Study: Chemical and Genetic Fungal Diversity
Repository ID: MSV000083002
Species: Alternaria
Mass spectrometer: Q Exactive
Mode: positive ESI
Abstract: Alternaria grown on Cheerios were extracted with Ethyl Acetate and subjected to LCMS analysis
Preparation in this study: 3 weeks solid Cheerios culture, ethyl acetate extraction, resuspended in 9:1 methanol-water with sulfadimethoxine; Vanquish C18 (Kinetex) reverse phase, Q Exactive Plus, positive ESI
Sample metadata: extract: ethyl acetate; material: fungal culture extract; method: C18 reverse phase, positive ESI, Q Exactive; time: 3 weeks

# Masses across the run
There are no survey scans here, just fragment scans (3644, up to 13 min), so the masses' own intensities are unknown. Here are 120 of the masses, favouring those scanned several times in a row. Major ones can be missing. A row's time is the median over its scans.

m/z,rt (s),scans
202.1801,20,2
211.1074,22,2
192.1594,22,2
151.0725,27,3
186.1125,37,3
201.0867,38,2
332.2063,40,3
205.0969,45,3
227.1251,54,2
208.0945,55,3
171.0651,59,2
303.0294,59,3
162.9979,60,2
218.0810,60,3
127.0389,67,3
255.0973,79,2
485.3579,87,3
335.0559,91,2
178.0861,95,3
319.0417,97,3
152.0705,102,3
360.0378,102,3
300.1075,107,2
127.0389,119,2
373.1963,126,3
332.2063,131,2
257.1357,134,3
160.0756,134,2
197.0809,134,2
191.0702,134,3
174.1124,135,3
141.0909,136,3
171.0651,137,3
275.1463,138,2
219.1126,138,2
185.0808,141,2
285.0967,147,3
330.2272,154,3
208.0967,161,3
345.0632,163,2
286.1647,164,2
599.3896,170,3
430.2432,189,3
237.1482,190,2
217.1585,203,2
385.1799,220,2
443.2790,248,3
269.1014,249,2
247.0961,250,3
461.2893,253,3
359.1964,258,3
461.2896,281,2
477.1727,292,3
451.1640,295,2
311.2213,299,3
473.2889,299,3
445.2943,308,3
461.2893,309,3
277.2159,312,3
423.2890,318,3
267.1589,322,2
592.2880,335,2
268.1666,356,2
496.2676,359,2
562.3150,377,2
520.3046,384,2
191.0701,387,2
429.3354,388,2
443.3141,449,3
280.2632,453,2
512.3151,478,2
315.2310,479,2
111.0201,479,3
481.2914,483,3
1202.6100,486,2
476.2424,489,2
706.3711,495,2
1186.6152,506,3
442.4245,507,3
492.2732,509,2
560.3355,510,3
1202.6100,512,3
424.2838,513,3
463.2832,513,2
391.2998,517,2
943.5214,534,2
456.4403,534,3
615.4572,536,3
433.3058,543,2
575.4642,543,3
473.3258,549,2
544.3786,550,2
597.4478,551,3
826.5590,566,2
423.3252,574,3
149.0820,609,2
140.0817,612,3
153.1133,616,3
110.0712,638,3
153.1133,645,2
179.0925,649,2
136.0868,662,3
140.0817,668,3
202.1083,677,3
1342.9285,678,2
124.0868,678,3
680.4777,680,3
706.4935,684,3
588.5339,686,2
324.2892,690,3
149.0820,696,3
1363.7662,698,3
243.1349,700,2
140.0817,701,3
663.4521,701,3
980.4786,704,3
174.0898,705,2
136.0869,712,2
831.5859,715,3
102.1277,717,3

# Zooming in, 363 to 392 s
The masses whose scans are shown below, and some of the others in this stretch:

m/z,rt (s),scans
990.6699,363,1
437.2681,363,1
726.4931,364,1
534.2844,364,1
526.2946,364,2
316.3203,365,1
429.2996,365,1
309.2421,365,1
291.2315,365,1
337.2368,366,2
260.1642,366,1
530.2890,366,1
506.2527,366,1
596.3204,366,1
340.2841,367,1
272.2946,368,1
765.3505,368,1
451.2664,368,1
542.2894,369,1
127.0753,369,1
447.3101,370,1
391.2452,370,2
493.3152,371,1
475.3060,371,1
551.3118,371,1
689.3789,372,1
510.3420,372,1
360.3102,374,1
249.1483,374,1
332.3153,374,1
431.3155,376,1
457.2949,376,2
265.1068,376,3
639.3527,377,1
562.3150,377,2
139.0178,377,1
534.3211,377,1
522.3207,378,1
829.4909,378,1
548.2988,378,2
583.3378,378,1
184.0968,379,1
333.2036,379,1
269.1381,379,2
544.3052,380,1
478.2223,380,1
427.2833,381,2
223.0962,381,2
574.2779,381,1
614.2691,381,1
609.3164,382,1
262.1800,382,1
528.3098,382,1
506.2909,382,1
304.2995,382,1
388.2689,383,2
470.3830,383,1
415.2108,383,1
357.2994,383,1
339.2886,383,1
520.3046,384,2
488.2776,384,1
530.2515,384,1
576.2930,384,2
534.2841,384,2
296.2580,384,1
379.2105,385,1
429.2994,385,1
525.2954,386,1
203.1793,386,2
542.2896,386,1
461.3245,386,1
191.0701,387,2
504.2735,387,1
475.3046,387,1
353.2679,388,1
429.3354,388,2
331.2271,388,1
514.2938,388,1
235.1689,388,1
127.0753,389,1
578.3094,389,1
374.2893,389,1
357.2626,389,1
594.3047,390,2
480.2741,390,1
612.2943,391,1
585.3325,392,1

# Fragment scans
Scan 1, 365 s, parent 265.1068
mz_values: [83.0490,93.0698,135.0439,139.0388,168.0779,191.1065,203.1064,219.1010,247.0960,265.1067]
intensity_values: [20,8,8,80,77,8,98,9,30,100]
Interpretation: Composition C14H17O5+; not identified further.
Peak assignments:
265.1067: C14H17O5+ (precursor)
247.0960: C14H15O4+ (H2O lost)
219.1010: C13H15O3+ (CH2O2 lost)
203.1064: C13H15O2+ (CH2O3 lost)
191.1065: C12H15O2+ (C2H2O3 lost)
168.0779: C9H12O3+•
139.0388: C7H7O3+
135.0439: C8H7O2+
93.0698: C7H9+
83.0490: C5H7O+

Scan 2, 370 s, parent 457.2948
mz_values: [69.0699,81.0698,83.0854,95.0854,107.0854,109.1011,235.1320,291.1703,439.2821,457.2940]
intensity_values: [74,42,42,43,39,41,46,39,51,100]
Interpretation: Composition C28H41O5+; not identified further.
Peak assignments:
457.2940: C28H41O5+ (precursor)
235.1320: C14H19O3+
109.1011: C8H13+
107.0854: C8H11+
95.0854: C7H11+
83.0854: C6H11+
81.0698: C6H9+
69.0699: C5H9+

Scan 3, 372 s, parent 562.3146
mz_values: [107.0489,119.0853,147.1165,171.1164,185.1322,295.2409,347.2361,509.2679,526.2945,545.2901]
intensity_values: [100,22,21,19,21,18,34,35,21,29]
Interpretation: Likely formula C34H43NO6 ([M+H]+, ion C34H44NO6+).
Peak assignments:
545.2901: C34H41O6+ (NH3 lost)
526.2945: C34H40NO4+ (2 H2O lost)
509.2679: C34H37O4+ (2 H2O + NH3 lost)
347.2361: C25H31O+
295.2409: C22H31+
185.1322: C14H17+
171.1164: C13H15+
147.1165: C11H15+
119.0853: C9H11+
107.0489: C7H7O+

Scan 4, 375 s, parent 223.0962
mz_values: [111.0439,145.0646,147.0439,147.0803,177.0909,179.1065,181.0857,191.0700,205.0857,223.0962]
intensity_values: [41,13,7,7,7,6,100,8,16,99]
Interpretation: Composition C12H15O4+; not identified further.
Peak assignments:
223.0962: C12H15O4+ (precursor)
205.0857: C12H13O3+ (H2O lost)
191.0700: C11H11O3+ (CH4O lost)
181.0857: C10H13O3+ (C2H2O lost)
179.1065: C11H15O2+ (CO2 lost)
177.0909: C11H13O2+ (CH2O2 lost)
147.0803: C10H11O+ (C2H4O3 lost)
147.0439: C9H7O2+ (C3H8O2 lost)
145.0646: C10H9O+ (C2H6O3 lost)
111.0439: C6H7O2+

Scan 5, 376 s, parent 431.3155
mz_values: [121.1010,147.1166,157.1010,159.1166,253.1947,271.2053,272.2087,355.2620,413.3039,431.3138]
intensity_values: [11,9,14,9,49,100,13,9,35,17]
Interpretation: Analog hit: diosgenin | CC1CCC2(OC1)OC1CC3C4CC=C5CC(O)CCC5(C)C4CCC3(C)C1C2C | [M+H]+ | delta +15.9949 | +O. Ion C27H43O4+, neutral C27H42O4. Treat the relationship as a lead only.
Peak assignments:
431.3138: C27H43O4+ (precursor)
271.2053: C19H27O+
253.1947: C19H25+
159.1166: C12H15+
157.1010: C12H13+
147.1166: C11H15+

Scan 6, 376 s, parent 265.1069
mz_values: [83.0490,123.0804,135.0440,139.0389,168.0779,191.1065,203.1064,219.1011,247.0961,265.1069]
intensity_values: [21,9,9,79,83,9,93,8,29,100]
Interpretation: Composition C14H17O5+; not identified further.
Peak assignments:
265.1069: C14H17O5+ (precursor)
247.0961: C14H15O4+ (H2O lost)
219.1011: C13H15O3+ (CH2O2 lost)
203.1064: C13H15O2+ (CH2O3 lost)
191.1065: C12H15O2+ (C2H2O3 lost)
168.0779: C9H12O3+•
139.0389: C7H7O3+
135.0440: C8H7O2+
123.0804: C8H11O+
83.0490: C5H7O+

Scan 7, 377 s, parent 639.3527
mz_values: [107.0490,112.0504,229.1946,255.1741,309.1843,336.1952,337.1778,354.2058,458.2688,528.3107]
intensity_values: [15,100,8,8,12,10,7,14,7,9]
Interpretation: Tentative formulas, best first: C38H47N4O5+, score 0.11. Low-mass fragments fit 112.0504 C4H6N3O+, 107.0490 C7H7O+.

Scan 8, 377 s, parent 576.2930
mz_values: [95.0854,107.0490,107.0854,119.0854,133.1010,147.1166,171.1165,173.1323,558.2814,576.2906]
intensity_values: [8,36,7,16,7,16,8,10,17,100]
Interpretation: Tentative formulas, best first: C27H47NO10P+, score 0.58; C32H43NNaO7+, score 0.18; C29H47KNO8+, score 0.11. Top candidate: [M+H]+ of C27H46NO10P. Assuming C27H47NO10P+: fragment formulas: 558.2814 C27H45NO9P+, 173.1323 C13H17+, 171.1165 C13H15+, 147.1166 C11H15+, 133.1010 C10H13+, 119.0854 C9H11+, 107.0854 C8H11+, 107.0490 C7H7O+, 95.0854 C7H11+. Mass differences fit H2O to 558.2814.

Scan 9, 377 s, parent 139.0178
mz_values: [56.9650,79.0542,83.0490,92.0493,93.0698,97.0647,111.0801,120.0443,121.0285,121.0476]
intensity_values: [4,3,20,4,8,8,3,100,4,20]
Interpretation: Reads as calcium adduct ion (CaC4H7N2O+). This scan alone may not settle the call.

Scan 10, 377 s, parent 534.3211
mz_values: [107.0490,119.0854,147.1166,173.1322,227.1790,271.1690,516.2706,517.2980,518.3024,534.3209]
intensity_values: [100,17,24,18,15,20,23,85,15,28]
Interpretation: Low-mass fragments fit 173.1322 C13H17+, 147.1166 C11H15+, 119.0854 C9H11+, 107.0490 C7H7O+.

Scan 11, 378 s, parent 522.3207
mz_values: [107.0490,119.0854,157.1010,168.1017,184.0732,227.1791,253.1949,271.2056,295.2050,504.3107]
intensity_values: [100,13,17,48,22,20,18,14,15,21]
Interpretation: Composition C32H44NO5+; not identified further.
Peak assignments:
504.3107: C32H42NO4+ (H2O lost)
295.2050: C21H27O+
271.2056: C19H27O+
253.1949: C19H25+
227.1791: C17H23+
168.1017: C9H14NO2+
157.1010: C12H13+
119.0854: C9H11+
107.0490: C7H7O+

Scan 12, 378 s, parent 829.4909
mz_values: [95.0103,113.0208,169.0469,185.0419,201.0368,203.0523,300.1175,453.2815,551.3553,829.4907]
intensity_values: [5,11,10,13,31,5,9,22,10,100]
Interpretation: [M+Na]+ of C41H74O15; a weak lead is CCC(C)CC(C)CC(C)C(OC1OC(CO)C(O)C(O)C1O)C(C)C=C(C)C(O)C(C)C=C(C)C(O)C(C)C=C(C)C(=O)OC(CO)C(O)C(O)C(O)CO or something close to it.
Peak assignments:
829.4907: C41H74NaO15+ (precursor)
453.2815: C23H42NaO7+
203.0523: C6H12NaO6+
201.0368: C6H10NaO6+
185.0419: C6H10NaO5+
169.0469: C6H10NaO4+
113.0208: C3H6NaO3+
95.0103: C3H4NaO2+

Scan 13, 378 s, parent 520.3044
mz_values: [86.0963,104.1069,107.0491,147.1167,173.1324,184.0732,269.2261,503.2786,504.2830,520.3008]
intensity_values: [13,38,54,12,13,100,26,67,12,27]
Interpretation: Tentative formulas, best first: C32H42NO5+, score 0.83. Assuming C32H42NO5+: fragments: 503.2786 C32H39O5+, 269.2261 C20H29+, 173.1324 C13H17+, 147.1167 C11H15+, 107.0491 C7H7O+. Mass differences fit NH3 to 503.2786.

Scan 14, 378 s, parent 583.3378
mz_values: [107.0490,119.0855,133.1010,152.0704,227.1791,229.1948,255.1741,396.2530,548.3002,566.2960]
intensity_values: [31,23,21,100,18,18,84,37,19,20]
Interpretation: Tentative formulas, best first: C33H47N2O7+, score 0.20. Mass differences fit H2O + NH3 to 548.3002. Low-mass fragments fit 152.0704 C8H10NO2+, 133.1010 C10H13+, 119.0855 C9H11+, 107.0490 C7H7O+.

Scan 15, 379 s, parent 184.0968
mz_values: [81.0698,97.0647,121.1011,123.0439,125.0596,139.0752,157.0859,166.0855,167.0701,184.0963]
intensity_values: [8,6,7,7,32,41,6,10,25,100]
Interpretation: Likely formula C9H13NO3 ([M+H]+, ion C9H14NO3+).
Chance of each structure for C9H13NO3 [M+H]+:
3-Aipta, CC(=O)C1=C(O)C(C(C)C)NC1=O (20%)
other (80%)
Peak assignments:
184.0963: C9H14NO3+ (precursor)
167.0701: C9H11O3+ (NH3 lost)
166.0855: C9H12NO2+ (H2O lost)
157.0859: C8H13O3+ (HCN lost)
139.0752: C8H11O2+ (CH3NO lost)
125.0596: C7H9O2+ (C2H5NO lost)
123.0439: C7H7O2+ (C2H7NO lost)
97.0647: C6H9O+ (C3H5NO2 lost)
81.0698: C6H9+

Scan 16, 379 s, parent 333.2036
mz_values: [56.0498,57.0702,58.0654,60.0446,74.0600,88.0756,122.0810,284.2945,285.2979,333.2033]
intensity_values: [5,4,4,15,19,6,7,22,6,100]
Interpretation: Ion formula probably C18H30NaO4+. This ion alone may not settle the call.

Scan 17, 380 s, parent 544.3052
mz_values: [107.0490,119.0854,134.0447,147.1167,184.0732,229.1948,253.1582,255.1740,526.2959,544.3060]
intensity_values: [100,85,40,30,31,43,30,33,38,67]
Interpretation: The ion is best explained as C34H42NO5+.
Peak assignments:
544.3060: C34H42NO5+ (precursor)
526.2959: C34H40NO4+ (H2O lost)
255.1740: C18H23O+
253.1582: C18H21O+
229.1948: C17H25+
147.1167: C11H15+
134.0447: C4H8NO4+
119.0854: C9H11+
107.0490: C7H7O+

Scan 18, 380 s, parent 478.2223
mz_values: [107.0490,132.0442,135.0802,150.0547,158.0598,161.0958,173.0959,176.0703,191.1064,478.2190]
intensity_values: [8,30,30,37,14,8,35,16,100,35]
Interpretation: Likely formula C28H31NO6 ([M+H]+, ion C28H32NO6+).
Chance of each structure for C28H31NO6 [M+H]+:
CC(C)(c1ccc(OCC(O)CNc2ccccc2C(=O)O)cc1)c1ccc(OCC2CO2)cc1 (in silico) (22%)
other (78%)
Peak assignments:
478.2190: C28H32NO6+ (precursor)
191.1064: C12H15O2+
176.0703: C10H10NO2+
173.0959: C12H13O+
161.0958: C11H13O+
158.0598: C10H8NO+
150.0547: C8H8NO2+
135.0802: C9H11O+
132.0442: C8H6NO+
107.0490: C7H7O+

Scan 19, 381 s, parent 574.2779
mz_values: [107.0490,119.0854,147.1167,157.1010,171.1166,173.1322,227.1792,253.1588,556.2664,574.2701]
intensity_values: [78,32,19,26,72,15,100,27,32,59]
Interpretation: Tentative formulas, best first: C32H41NNaO7+, score 0.23. Mass differences fit H2O to 556.2664. Low-mass fragments fit 173.1322 C13H17+, 171.1166 C13H15+, 157.1010 C12H13+, 147.1167 C11H15+, 119.0854 C9H11+, 107.0490 C7H7O+.

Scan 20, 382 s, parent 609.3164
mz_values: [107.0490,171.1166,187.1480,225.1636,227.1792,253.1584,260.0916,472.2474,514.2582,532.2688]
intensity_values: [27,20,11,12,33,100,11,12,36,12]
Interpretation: Tentative formulas, best first: C34H45N2O8+, score 0.31. Low-mass fragments fit 171.1166 C13H15+, 107.0490 C7H7O+.

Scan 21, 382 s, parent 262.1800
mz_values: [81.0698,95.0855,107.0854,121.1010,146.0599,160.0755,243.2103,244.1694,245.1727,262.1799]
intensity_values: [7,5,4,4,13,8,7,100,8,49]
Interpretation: Composition C16H24NO2+; not identified further.
Peak assignments:
262.1799: C16H24NO2+ (precursor)
244.1694: C16H22NO+ (H2O lost)
160.0755: C10H10NO+
146.0599: C9H8NO+
95.0855: C7H11+
81.0698: C6H9+

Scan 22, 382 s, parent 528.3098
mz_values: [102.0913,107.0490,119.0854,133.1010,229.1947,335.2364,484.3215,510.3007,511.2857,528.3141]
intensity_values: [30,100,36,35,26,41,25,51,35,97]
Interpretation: Tentative formulas, best first: C34H42NO4+, score 0.55; C26H46N3O6S+, score 0.45. Assuming C34H42NO4+: peaks explained: 510.3007 C34H40NO3+, 484.3215 C33H42NO2+, 335.2364 C24H31O+, 229.1947 C17H25+, 133.1010 C10H13+, 119.0854 C9H11+, 107.0490 C7H7O+, 102.0913 C5H12NO+.

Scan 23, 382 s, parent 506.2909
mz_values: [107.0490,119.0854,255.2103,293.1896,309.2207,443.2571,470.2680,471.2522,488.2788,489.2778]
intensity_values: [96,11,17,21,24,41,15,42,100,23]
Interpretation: Likely formula C31H39NO5 ([M+H]+, ion C31H40NO5+).
Chance of each structure for C31H39NO5 [M+H]+:
Pyrrospirone A, CC1=CC2C(O)CC34CC(O)(Cc5ccc(cc5)OC5C(C2C3=O)C1C1(C)CC(C)CC(C)C51)N=C4O (32%)
other (68%)
Peak assignments:
488.2788: C31H38NO4+ (H2O lost)
471.2522: C31H35O4+ (H2O + NH3 lost)
470.2680: C31H36NO3+ (2 H2O lost)
443.2571: C30H35O3+ (CH5NO2 lost)
309.2207: C22H29O+
293.1896: C21H25O+
255.2103: C19H27+
119.0854: C9H11+
107.0490: C7H7O+

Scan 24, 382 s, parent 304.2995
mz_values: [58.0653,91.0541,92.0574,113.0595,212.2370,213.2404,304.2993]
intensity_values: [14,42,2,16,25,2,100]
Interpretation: Benzododecinium, CCCCCCCCCCCC[N+](C)(C)Cc1ccccc1 or a close isomer (C21H38N, [M]+). Class: Benzene and substituted derivatives.
Peak assignments:
304.2993: C21H38N+ (precursor)
212.2370: C14H30N+ (C7H8 lost)
91.0541: C7H7+
58.0653: C3H8N+

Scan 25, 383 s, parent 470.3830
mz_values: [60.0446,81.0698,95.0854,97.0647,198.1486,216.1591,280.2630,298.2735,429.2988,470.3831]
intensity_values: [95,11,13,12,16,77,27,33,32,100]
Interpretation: Tentatively the lipid Cer 27:2;O4 (C27H51NO5, [M+H]+).
Peak assignments:
470.3831: C27H52NO5+ (precursor)
298.2735: C18H36NO2+
280.2630: C18H34NO+
216.1591: C11H22NO3+
198.1486: C11H20NO2+
97.0647: C6H9O+
95.0854: C7H11+
81.0698: C6H9+
60.0446: C2H6NO+

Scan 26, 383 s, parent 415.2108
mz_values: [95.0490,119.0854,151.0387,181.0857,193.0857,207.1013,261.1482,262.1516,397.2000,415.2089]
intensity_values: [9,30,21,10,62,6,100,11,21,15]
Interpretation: Composition C24H31O6+; not identified further.
Peak assignments:
415.2089: C24H31O6+ (precursor)
397.2000: C24H29O5+ (H2O lost)
261.1482: C16H21O3+
207.1013: C12H15O3+
193.0857: C11H13O3+
181.0857: C10H13O3+
151.0387: C8H7O3+
119.0854: C9H11+
95.0490: C6H7O+

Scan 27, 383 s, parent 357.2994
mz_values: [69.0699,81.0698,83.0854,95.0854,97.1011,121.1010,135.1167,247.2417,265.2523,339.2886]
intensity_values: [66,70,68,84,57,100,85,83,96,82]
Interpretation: Lipid MG 18:1 (C21H40O4, [M+H]+), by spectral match.
Peak assignments:
339.2886: C21H39O3+ (H2O lost)
265.2523: C18H33O+ (C3H8O3 lost)
247.2417: C18H31+
135.1167: C10H15+
97.1011: C7H13+
95.0854: C7H11+
83.0854: C6H11+
81.0698: C6H9+
69.0699: C5H9+

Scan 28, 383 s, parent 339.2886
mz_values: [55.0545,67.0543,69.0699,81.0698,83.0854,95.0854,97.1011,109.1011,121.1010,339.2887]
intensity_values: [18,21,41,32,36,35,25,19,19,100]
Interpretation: Appears at about the same time as scan 27, and together they fit one molecule, C21H40O4, as [M+H]+ there and [M+H-H2O]+ here. That would make the ion C21H39O3+.
Peak assignments:
339.2887: C21H39O3+ (precursor)
109.1011: C8H13+
97.1011: C7H13+
95.0854: C7H11+
83.0854: C6H11+
81.0698: C6H9+
69.0699: C5H9+
67.0543: C5H7+
55.0545: C4H7+

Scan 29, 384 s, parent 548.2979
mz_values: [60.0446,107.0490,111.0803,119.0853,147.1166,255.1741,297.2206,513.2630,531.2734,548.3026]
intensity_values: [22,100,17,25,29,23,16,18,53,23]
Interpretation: Ion formula probably C33H42NO6+.
Peak assignments:
548.3026: C33H42NO6+ (precursor)
531.2734: C33H39O6+ (NH3 lost)
513.2630: C33H37O5+ (H2O + NH3 lost)
297.2206: C21H29O+
255.1741: C18H23O+
147.1166: C11H15+
119.0853: C9H11+
111.0803: C7H11O+
107.0490: C7H7O+
60.0446: C2H6NO+

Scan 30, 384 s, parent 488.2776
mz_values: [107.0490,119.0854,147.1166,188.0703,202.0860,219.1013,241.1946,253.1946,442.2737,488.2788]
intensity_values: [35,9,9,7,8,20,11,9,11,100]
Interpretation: Likely formula C31H37NO4 ([M+H]+, ion C31H38NO4+).
Peak assignments:
488.2788: C31H38NO4+ (precursor)
442.2737: C30H36NO2+ (CH2O2 lost)
253.1946: C19H25+
241.1946: C18H25+
219.1013: C13H15O3+
202.0860: C12H12NO2+
188.0703: C11H10NO2+
147.1166: C11H15+
119.0854: C9H11+
107.0490: C7H7O+

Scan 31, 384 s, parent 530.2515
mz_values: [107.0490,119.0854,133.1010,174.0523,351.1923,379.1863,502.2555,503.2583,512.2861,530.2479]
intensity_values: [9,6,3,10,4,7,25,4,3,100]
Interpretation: Tentative formulas, best first: C25H41NO9P+, score 0.21. Mass differences fit CO to 502.2555. Low-mass fragments fit 133.1010 C10H13+, 119.0854 C9H11+, 107.0490 C7H7O+.

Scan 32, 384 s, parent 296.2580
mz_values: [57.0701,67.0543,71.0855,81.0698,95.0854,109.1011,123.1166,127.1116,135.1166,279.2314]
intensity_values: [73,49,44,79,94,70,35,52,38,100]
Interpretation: Composition C18H34NO2+; not identified further.
Peak assignments:
279.2314: C18H31O2+ (NH3 lost)
135.1166: C10H15+
127.1116: C8H15O+
123.1166: C9H15+
109.1011: C8H13+
95.0854: C7H11+
81.0698: C6H9+
71.0855: C5H11+
67.0543: C5H7+
57.0701: C4H9+

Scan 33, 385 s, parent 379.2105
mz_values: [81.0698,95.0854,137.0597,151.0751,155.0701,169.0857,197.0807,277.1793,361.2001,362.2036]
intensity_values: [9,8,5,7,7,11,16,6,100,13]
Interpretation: Likely formula C21H30O6 ([M+H]+, ion C21H31O6+).
Peak assignments:
361.2001: C21H29O5+ (H2O lost)
277.1793: C17H25O3+
197.0807: C10H13O4+
169.0857: C9H13O3+
155.0701: C8H11O3+
151.0751: C9H11O2+
137.0597: C8H9O2+
95.0854: C7H11+
81.0698: C6H9+

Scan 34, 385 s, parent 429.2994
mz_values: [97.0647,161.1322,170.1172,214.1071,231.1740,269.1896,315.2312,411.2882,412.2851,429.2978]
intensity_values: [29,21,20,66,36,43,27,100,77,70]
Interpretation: Likely formula C27H40O4 ([M+H]+, ion C27H41O4+).
Chance of each structure for C27H40O4 [M+H]+:
CC1C2C(CC3C4CCC5=CC(=O)CCC5(C)C4CCC32C)OC12CCC(C)(CO)O2 (in silico) (6%)
CC1C2C(CC3C4CC=C5CC(=O)CCC5(C)C4CCC32C)OC12CCC(C)(O)CO2 (4%)
CC(CCC1OC2CC3C4CCC5=CC(=O)CCC5(C)C4CCC3(C)C2C1C)C(=O)O (4%)
other (86%)
Peak assignments:
429.2978: C27H41O4+ (precursor)
411.2882: C27H39O3+ (H2O lost)
315.2312: C21H31O2+
269.1896: C19H25O+
231.1740: C16H23O+
161.1322: C12H17+
97.0647: C6H9O+

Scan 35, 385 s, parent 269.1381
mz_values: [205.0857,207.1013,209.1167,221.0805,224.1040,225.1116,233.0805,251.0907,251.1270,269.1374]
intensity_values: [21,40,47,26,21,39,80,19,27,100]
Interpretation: Likely formula C14H20O5 ([M+H]+, ion C14H21O5+).
Chance of each structure for C14H20O5 [M+H]+:
COc1cc(C(C)=CC(C)(O)C(C)O)oc(=O)c1C (10%)
Chenopodolan A, COC1=C(C)OC2OC(C)=CC(C(C)(O)C(C)O)=C12 (5%)
other (85%)
Peak assignments:
269.1374: C14H21O5+ (precursor)
251.1270: C14H19O4+ (H2O lost)
225.1116: C12H17O4+ (C2H4O lost)
224.1040: C12H16O4+•
221.0805: C12H13O4+
209.1167: C12H17O3+ (C2H4O2 lost)
207.1013: C12H15O3+ (C2H6O2 lost)
205.0857: C12H13O3+

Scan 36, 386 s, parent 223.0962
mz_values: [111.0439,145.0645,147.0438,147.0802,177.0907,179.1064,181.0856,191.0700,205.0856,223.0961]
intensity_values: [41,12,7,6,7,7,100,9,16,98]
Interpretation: Composition C12H15O4+; not identified further.
Peak assignments:
223.0961: C12H15O4+ (precursor)
205.0856: C12H13O3+ (H2O lost)
191.0700: C11H11O3+ (CH4O lost)
181.0856: C10H13O3+ (C2H2O lost)
179.1064: C11H15O2+ (CO2 lost)
177.0907: C11H13O2+ (CH2O2 lost)
147.0802: C10H11O+ (C2H4O3 lost)
147.0438: C9H7O2+ (C3H8O2 lost)
145.0645: C10H9O+ (C2H6O3 lost)
111.0439: C6H7O2+

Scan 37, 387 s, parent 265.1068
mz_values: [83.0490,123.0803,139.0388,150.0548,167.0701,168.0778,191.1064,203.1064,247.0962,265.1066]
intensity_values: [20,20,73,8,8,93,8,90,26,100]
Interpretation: Composition C14H17O5+; not identified further.
Peak assignments:
265.1066: C14H17O5+ (precursor)
247.0962: C14H15O4+ (H2O lost)
203.1064: C13H15O2+ (CH2O3 lost)
191.1064: C12H15O2+ (C2H2O3 lost)
168.0778: C9H12O3+•
167.0701: C9H11O3+ (C5H6O2 lost)
139.0388: C7H7O3+
123.0803: C8H11O+
83.0490: C5H7O+

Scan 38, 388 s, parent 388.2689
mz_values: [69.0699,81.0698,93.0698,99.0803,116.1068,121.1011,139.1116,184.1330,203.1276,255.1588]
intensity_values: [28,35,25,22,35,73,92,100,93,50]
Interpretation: Composition C20H38NO6+; not identified further.
Peak assignments:
255.1588: C14H23O4+
203.1276: C10H19O4+
184.1330: C10H18NO2+
139.1116: C9H15O+
99.0803: C6H11O+
93.0698: C7H9+
81.0698: C6H9+
69.0699: C5H9+

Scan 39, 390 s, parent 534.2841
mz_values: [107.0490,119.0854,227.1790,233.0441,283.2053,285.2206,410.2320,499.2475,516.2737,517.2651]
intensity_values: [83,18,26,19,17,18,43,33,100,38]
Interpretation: Composition C32H40NO6+; not identified further.
Peak assignments:
516.2737: C32H38NO5+ (H2O lost)
499.2475: C32H35O5+ (H2O + NH3 lost)
410.2320: C25H32NO4+
285.2206: C20H29O+
283.2053: C20H27O+
233.0441: C12H9O5+
227.1790: C17H23+
119.0854: C9H11+
107.0490: C7H7O+

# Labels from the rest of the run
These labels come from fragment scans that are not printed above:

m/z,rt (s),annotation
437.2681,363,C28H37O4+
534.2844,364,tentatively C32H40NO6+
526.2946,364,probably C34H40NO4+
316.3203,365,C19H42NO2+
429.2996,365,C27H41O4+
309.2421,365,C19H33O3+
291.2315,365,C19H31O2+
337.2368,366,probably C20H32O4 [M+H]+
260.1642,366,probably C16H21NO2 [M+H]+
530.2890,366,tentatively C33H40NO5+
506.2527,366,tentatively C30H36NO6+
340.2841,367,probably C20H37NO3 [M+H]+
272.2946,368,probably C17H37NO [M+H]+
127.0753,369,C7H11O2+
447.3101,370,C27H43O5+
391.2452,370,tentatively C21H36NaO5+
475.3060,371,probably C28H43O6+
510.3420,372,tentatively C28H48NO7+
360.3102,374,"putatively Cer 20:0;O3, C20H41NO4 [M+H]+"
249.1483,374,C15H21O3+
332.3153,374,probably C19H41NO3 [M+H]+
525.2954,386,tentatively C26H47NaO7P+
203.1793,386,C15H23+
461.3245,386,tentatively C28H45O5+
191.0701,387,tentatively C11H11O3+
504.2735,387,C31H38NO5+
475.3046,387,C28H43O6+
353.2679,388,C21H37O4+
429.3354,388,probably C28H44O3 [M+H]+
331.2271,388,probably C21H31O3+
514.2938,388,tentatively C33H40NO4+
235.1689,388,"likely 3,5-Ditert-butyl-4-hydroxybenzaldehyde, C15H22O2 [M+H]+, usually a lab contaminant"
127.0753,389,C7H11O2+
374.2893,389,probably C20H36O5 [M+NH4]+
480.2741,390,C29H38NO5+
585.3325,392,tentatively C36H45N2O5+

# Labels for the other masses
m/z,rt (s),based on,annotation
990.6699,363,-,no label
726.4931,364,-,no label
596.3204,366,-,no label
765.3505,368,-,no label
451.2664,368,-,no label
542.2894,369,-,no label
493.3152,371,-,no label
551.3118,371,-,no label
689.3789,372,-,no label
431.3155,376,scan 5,probably C27H42O4 [M+H]+
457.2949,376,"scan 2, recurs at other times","C28H41O5+ (perhaps background, or a peak's tail)"
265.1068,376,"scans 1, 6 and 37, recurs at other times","C14H17O5+ (perhaps background, or a peak's tail)"
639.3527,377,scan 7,no label
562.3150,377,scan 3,probably C34H43NO6 [M+H]+
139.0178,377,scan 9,probably a calcium adduct ion
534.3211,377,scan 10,no label
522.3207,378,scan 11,C32H44NO5+
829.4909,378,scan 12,"tentatively CCC(C)CC(C)CC(C)C(OC1OC(CO)C(O)C(O)C1O)C(C)C=C(C)C(O)C(C)C=C(C)C(O)C(C)C=C(C)C(=O)OC(CO)C(O)C(O)C(O)CO or an isomer, C41H74O15 [M+Na]+"
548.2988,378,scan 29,tentatively C33H42NO6+
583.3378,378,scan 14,no label
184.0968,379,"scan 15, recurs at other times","probably C9H13NO3 [M+H]+ (perhaps background, or a peak's tail)"
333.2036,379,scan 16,tentatively C18H30NaO4+
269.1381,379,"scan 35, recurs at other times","probably C14H20O5 [M+H]+ (perhaps background, or a peak's tail)"
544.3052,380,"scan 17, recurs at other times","C34H42NO5+ (perhaps background, or a peak's tail)"
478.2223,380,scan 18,probably C28H31NO6 [M+H]+
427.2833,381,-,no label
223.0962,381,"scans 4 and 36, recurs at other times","C12H15O4+ (perhaps background, or a peak's tail)"
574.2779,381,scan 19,no label
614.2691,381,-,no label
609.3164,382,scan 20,no label
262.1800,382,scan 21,C16H24NO2+
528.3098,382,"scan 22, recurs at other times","no label (perhaps background, or a peak's tail)"
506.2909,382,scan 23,probably C31H39NO5 [M+H]+
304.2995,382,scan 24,"Benzododecinium or an isomer, C21H38N [M]+, usually a lab contaminant"
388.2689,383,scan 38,C20H38NO6+
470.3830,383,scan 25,"tentatively Cer 27:2;O4, C27H51NO5 [M+H]+"
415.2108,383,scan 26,C24H31O6+
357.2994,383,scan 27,"putatively MG 18:1, C21H40O4 [M+H]+"
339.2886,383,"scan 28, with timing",probably [M+H-H2O]+ of the molecule that gives 357.2994 (putatively MG 18:1)
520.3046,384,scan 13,no label
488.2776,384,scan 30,probably C31H37NO4 [M+H]+
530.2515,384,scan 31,no label
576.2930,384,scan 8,no label
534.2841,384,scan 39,C32H40NO6+
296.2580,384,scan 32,C18H34NO2+
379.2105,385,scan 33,probably C21H30O6 [M+H]+
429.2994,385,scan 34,probably C27H40O4 [M+H]+
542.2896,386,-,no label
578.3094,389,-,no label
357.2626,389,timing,probably [M+H]+ of the molecule that gives 374.2893 (C20H36O5)
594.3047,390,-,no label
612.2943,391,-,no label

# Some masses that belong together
- At 383 s, 2 masses probably come from one molecule, putatively MG 18:1 (C21H40O4): 357.2994 [M+H]+ and 339.2886 [M+H-H2O]+.
- At 389 s, 2 masses probably come from one molecule, C20H36O5: 374.2893 [M+NH4]+ and 357.2626 [M+H]+.